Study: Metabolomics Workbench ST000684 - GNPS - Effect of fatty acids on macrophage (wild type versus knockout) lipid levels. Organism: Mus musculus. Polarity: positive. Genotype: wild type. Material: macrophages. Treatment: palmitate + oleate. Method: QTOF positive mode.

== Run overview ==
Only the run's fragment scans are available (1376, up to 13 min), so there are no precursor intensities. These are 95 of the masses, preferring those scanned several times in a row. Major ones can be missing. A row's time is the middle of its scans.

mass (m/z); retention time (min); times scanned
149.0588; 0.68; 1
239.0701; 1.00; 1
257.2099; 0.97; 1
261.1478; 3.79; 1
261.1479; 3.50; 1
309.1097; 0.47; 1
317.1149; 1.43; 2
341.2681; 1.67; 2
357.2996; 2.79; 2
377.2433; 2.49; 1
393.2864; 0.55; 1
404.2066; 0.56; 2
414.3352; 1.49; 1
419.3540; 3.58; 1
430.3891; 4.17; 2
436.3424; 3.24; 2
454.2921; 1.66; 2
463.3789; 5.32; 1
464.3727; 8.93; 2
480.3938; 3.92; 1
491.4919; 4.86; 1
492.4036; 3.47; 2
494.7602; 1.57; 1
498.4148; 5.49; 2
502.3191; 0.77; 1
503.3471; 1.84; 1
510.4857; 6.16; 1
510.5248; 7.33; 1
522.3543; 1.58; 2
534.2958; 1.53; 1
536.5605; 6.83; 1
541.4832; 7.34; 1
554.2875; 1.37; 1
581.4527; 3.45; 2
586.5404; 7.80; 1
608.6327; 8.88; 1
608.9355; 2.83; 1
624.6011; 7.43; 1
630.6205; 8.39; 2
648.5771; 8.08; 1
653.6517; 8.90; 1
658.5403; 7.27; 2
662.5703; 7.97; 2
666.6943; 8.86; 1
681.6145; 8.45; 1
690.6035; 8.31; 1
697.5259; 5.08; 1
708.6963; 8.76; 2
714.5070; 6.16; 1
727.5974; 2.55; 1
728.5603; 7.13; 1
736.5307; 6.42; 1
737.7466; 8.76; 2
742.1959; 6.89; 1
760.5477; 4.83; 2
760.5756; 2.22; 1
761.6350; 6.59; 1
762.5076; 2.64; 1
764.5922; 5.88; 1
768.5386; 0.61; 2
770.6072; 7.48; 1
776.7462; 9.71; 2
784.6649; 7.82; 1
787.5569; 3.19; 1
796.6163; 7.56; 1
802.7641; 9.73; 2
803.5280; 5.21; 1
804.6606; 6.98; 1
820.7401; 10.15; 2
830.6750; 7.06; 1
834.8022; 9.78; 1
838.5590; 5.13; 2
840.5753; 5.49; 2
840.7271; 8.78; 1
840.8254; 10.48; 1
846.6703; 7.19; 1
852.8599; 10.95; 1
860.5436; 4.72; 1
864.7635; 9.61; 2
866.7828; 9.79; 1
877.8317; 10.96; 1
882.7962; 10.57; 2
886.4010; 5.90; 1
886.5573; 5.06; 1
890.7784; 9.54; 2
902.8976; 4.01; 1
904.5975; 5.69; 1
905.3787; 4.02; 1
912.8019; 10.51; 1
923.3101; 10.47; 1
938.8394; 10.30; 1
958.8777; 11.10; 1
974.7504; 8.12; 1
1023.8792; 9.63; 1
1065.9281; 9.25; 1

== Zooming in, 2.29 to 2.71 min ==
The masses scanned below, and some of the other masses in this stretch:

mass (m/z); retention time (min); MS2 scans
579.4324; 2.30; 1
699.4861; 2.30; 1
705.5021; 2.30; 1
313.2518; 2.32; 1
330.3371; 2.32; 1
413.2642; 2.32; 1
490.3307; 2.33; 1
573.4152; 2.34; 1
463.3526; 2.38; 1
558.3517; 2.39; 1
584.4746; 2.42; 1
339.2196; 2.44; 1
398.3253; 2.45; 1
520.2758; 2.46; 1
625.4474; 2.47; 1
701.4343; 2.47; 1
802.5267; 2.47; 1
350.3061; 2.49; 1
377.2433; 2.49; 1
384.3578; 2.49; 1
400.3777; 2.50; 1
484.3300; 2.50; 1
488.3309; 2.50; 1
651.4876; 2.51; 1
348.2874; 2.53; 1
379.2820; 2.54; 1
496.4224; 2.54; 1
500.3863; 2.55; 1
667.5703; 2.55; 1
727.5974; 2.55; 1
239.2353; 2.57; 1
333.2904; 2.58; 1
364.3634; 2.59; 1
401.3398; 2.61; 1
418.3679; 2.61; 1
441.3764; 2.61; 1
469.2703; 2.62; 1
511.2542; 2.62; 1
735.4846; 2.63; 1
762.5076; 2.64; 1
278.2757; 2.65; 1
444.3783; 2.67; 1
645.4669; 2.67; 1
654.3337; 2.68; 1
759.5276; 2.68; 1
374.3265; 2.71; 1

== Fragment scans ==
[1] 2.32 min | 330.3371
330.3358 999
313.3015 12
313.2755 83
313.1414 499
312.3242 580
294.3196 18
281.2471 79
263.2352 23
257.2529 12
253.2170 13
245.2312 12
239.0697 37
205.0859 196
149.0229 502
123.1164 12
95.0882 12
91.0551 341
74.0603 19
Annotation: Tentative composition C20H44NO2+.

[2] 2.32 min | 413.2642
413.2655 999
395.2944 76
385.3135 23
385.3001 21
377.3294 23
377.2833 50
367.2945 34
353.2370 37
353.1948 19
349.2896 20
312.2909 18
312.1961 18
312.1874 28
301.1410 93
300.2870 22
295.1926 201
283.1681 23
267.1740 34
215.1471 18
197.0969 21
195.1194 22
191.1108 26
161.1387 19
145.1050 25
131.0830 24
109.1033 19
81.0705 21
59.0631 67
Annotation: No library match. No confident formula. Small ions: 161.1387 C6H17N4O+, 81.0705 C6H9+.

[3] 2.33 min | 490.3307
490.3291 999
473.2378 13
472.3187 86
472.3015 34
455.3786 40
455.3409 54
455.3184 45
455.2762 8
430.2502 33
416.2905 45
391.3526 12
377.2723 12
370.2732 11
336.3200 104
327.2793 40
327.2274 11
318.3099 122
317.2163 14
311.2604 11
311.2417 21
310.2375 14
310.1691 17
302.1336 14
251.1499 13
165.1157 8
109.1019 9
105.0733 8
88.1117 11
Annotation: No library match. No confident formula. Mass differences fit H2O to 472.3187. Small ions: 109.1019 C8H13+, 88.1117 C5H14N+.

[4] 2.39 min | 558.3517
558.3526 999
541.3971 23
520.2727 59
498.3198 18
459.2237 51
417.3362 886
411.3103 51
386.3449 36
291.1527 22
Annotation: Tentative composition C29H53NO7P+. A better scan would help confirm this. (p = 0.70).
Assigned peaks: m/z 558.3526 C29H53NO7P+ precursor | m/z 417.3362 C27H45O3+

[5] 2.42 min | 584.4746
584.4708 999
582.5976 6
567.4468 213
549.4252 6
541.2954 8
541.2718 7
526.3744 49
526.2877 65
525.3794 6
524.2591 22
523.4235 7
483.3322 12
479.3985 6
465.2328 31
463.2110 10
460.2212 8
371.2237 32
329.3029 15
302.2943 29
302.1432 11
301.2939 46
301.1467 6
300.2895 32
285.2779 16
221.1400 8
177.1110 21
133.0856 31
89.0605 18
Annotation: Tentatively CCCCCCCCCCCCCCOCCOCCOCCOCCOCCOCCOCCOCCO or a related isomer (C30H62O9, [M+NH4]+). (p = 0.56). Likely class: Organooxygen compounds.
Assigned peaks: m/z 584.4708 C30H66NO9+ precursor | m/z 567.4468 C30H63O9+ (loss of NH3) | m/z 302.2943 C22H38+• | m/z 302.1432 C10H24NO9+ | m/z 300.2895 C18H38NO2+ | m/z 285.2779 C18H37O2+ | m/z 177.1110 C8H17O4+ | m/z 133.0856 C6H13O3+ | m/z 89.0605 C4H9O2+

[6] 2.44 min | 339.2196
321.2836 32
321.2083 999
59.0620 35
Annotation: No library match. Candidate ion formulas, none certain: C20H27N4O+ 0.10. Mass differences fit H2O to 321.2083.

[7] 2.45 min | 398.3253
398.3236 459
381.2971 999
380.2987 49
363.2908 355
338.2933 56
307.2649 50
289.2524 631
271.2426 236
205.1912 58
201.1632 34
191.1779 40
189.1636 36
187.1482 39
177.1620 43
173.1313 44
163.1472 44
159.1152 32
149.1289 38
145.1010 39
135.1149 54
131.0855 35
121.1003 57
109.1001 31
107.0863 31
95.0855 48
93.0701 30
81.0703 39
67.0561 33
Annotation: Likely formula C23H40O4 ([M+NH4]+, ion C23H44NO4+). (p = 0.98).
Assigned peaks: m/z 398.3236 C23H44NO4+ precursor | m/z 381.2971 C23H41O4+ (loss of NH3) | m/z 363.2908 C23H39O3+ (loss of H2O + NH3) | m/z 289.2524 C20H33O+ | m/z 271.2426 C20H31+ | m/z 191.1779 C14H23+ | m/z 173.1313 C13H17+ | m/z 163.1472 C12H19+ | m/z 121.1003 C9H13+ | m/z 95.0855 C7H11+

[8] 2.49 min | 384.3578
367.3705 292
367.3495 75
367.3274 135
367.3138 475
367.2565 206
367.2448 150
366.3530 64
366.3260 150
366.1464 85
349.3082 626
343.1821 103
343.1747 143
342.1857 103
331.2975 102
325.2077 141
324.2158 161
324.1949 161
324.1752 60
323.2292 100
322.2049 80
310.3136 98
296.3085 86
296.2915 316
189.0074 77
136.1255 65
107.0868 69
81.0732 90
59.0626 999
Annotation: Tentative composition C22H46N3O2+. A better scan would help confirm this.

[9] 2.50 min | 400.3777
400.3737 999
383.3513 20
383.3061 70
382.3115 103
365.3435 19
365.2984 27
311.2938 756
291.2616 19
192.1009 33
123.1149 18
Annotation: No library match. Candidate ion formulas, none certain: C24H50NO3+ 0.53.

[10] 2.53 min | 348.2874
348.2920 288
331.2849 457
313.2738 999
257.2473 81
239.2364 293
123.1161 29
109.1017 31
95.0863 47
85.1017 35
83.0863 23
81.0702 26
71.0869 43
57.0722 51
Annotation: Tentatively the lipid NAE 18:1 (C20H39NO2, [M+Na]+). Another ion of the same compound would help confirm this. (p = 0.52).
Assigned peaks: m/z 257.2473 C16H33O2+ (loss of C4H6NNa) | m/z 239.2364 C16H31O+ | m/z 95.0863 C7H11+

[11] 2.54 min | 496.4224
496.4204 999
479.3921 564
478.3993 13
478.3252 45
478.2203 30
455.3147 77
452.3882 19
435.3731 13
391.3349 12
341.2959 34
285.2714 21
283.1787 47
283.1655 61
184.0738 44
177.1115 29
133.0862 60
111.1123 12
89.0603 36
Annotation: Likely formula C26H54O7 ([M+NH4]+, ion C26H58NO7+). A better scan would help confirm this. (p = 0.88).
Assigned peaks: m/z 496.4204 C26H58NO7+ precursor | m/z 479.3921 C26H55O7+ (loss of NH3)

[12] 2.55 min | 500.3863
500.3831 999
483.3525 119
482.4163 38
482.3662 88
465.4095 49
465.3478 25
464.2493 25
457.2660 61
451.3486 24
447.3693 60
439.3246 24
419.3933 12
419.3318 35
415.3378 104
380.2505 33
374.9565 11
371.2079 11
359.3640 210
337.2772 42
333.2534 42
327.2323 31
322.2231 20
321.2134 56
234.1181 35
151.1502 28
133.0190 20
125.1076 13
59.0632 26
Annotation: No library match. No confident formula. Mass differences fit H2O + NH3 to 465.3478, C2H8NO4P to 359.3640. Small ions: 125.1076 C7H13N2+.

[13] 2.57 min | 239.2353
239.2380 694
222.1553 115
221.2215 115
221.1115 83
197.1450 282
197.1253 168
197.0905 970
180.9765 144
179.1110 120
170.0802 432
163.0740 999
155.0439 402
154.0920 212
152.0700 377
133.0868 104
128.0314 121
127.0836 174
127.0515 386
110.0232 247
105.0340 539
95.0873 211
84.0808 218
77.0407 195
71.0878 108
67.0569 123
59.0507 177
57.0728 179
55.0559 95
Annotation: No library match. No confident formula.

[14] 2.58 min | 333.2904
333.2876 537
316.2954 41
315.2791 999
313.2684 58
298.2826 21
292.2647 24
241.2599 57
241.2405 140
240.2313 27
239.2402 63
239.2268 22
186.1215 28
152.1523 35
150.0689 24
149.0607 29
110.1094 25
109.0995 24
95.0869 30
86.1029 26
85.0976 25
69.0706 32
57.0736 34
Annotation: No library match. Candidate ion formulas, none certain: C21H37N2O+ 0.93. If right, neutral C21H36N2O, [M+H]+. Mass differences fit H2O to 315.2791.

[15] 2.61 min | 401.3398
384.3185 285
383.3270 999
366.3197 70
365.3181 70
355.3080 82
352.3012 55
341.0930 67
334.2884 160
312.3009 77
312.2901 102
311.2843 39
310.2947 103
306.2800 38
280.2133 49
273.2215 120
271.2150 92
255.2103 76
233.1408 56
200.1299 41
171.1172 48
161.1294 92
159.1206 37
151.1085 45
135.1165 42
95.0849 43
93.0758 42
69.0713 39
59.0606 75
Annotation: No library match. Candidate ion formulas, none certain: C22H45N2O4+ 0.18. Mass differences fit H2O to 383.3270. Small ions: 59.0606 C2H7N2+.

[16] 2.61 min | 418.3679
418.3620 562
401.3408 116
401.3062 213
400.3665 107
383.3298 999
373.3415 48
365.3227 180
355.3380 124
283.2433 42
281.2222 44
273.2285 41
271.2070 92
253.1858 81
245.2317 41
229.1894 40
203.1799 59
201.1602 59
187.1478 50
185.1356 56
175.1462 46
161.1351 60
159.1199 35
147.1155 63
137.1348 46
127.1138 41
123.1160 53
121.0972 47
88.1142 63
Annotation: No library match. Candidate ion formulas, none certain: C27H48NO2+ 0.61. Assuming C27H48NO2+: fragments: 401.3408 C27H45O2+, 383.3298 C27H43O+, 203.1799 C15H23+, 187.1478 C14H19+, 147.1155 C11H15+, 123.1160 C9H15+. Mass differences fit NH3 to 401.3408, H2O + NH3 to 383.3298.

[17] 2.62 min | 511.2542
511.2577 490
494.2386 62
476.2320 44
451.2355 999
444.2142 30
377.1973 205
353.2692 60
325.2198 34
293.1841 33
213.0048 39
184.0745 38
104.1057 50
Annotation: Tentative composition C26H39O10+. The call may need more than this one scan.

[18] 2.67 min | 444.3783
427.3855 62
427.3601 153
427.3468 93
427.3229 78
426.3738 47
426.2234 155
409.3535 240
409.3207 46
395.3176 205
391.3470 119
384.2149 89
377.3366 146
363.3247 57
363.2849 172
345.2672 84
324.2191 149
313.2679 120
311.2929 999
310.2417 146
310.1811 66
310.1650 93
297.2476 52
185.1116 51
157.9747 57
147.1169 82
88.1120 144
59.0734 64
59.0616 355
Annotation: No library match. No confident formula. Small ions: 147.1169 C11H15+, 88.1120 C5H14N+.

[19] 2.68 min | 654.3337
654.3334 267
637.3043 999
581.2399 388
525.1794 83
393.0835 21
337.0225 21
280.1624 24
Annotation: [M+NH4]+ of C33H50O8P2; best candidate, uncertain: CC(C)(C)c1ccc(OP2(=O)OCC3(CO2)COP(=O)(Oc2ccc(C(C)(C)C)cc2C(C)(C)C)OC3)c(C(C)(C)C)c1. (p = 0.63).
Assigned peaks: m/z 654.3334 C33H54NO8P2+ precursor | m/z 637.3043 C33H51O8P2+ (loss of NH3) | m/z 581.2399 C29H43O8P2+ (loss of C4H11N) | m/z 525.1794 C25H35O8P2+
Chance of each structure for C33H50O8P2 [M+NH4]+: CC(C)(C)c1ccc(OP2(=O)OCC3(CO2)COP(=O)(Oc2ccc(C(C)(C)C)cc2C(C)(C)C)OC3)c(C(C)(C)C)c1 (0.63) | something else (0.37)

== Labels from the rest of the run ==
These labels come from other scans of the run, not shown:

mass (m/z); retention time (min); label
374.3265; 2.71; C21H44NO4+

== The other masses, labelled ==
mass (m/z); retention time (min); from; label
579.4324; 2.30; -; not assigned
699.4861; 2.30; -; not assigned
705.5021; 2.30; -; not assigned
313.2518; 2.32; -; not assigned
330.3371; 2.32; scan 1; tentatively C20H44NO2+
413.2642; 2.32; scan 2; not assigned
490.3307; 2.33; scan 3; not assigned
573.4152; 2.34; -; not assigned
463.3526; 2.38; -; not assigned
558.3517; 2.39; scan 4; tentatively C29H53NO7P+
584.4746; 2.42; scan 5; tentatively CCCCCCCCCCCCCCOCCOCCOCCOCCOCCOCCOCCOCCO or an isomer, C30H62O9 [M+NH4]+, usually a lab contaminant
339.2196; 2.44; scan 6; not assigned
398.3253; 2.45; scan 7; probably C23H40O4 [M+NH4]+
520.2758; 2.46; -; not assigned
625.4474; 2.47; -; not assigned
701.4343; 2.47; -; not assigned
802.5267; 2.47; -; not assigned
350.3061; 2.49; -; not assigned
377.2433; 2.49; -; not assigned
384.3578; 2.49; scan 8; tentatively C22H46N3O2+
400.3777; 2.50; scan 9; not assigned
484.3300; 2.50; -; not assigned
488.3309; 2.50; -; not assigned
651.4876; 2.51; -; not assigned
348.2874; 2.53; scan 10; tentatively NAE 18:1, C20H39NO2 [M+Na]+
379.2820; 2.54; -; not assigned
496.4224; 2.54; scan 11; probably C26H54O7 [M+NH4]+
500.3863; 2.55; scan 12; not assigned
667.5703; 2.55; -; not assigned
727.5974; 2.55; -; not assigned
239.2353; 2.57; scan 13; not assigned
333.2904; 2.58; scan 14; not assigned
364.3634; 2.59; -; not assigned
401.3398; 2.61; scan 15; not assigned
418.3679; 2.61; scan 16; not assigned
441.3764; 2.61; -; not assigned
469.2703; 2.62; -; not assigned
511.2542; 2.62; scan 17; tentatively C26H39O10+
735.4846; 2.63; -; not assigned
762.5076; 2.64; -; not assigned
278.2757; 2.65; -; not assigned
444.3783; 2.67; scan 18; not assigned
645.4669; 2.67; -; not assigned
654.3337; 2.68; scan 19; tentatively CC(C)(C)c1ccc(OP2(=O)OCC3(CO2)COP(=O)(Oc2ccc(C(C)(C)C)cc2C(C)(C)C)OC3)c(C(C)(C)C)c1, C33H50O8P2 [M+NH4]+, usually a lab contaminant
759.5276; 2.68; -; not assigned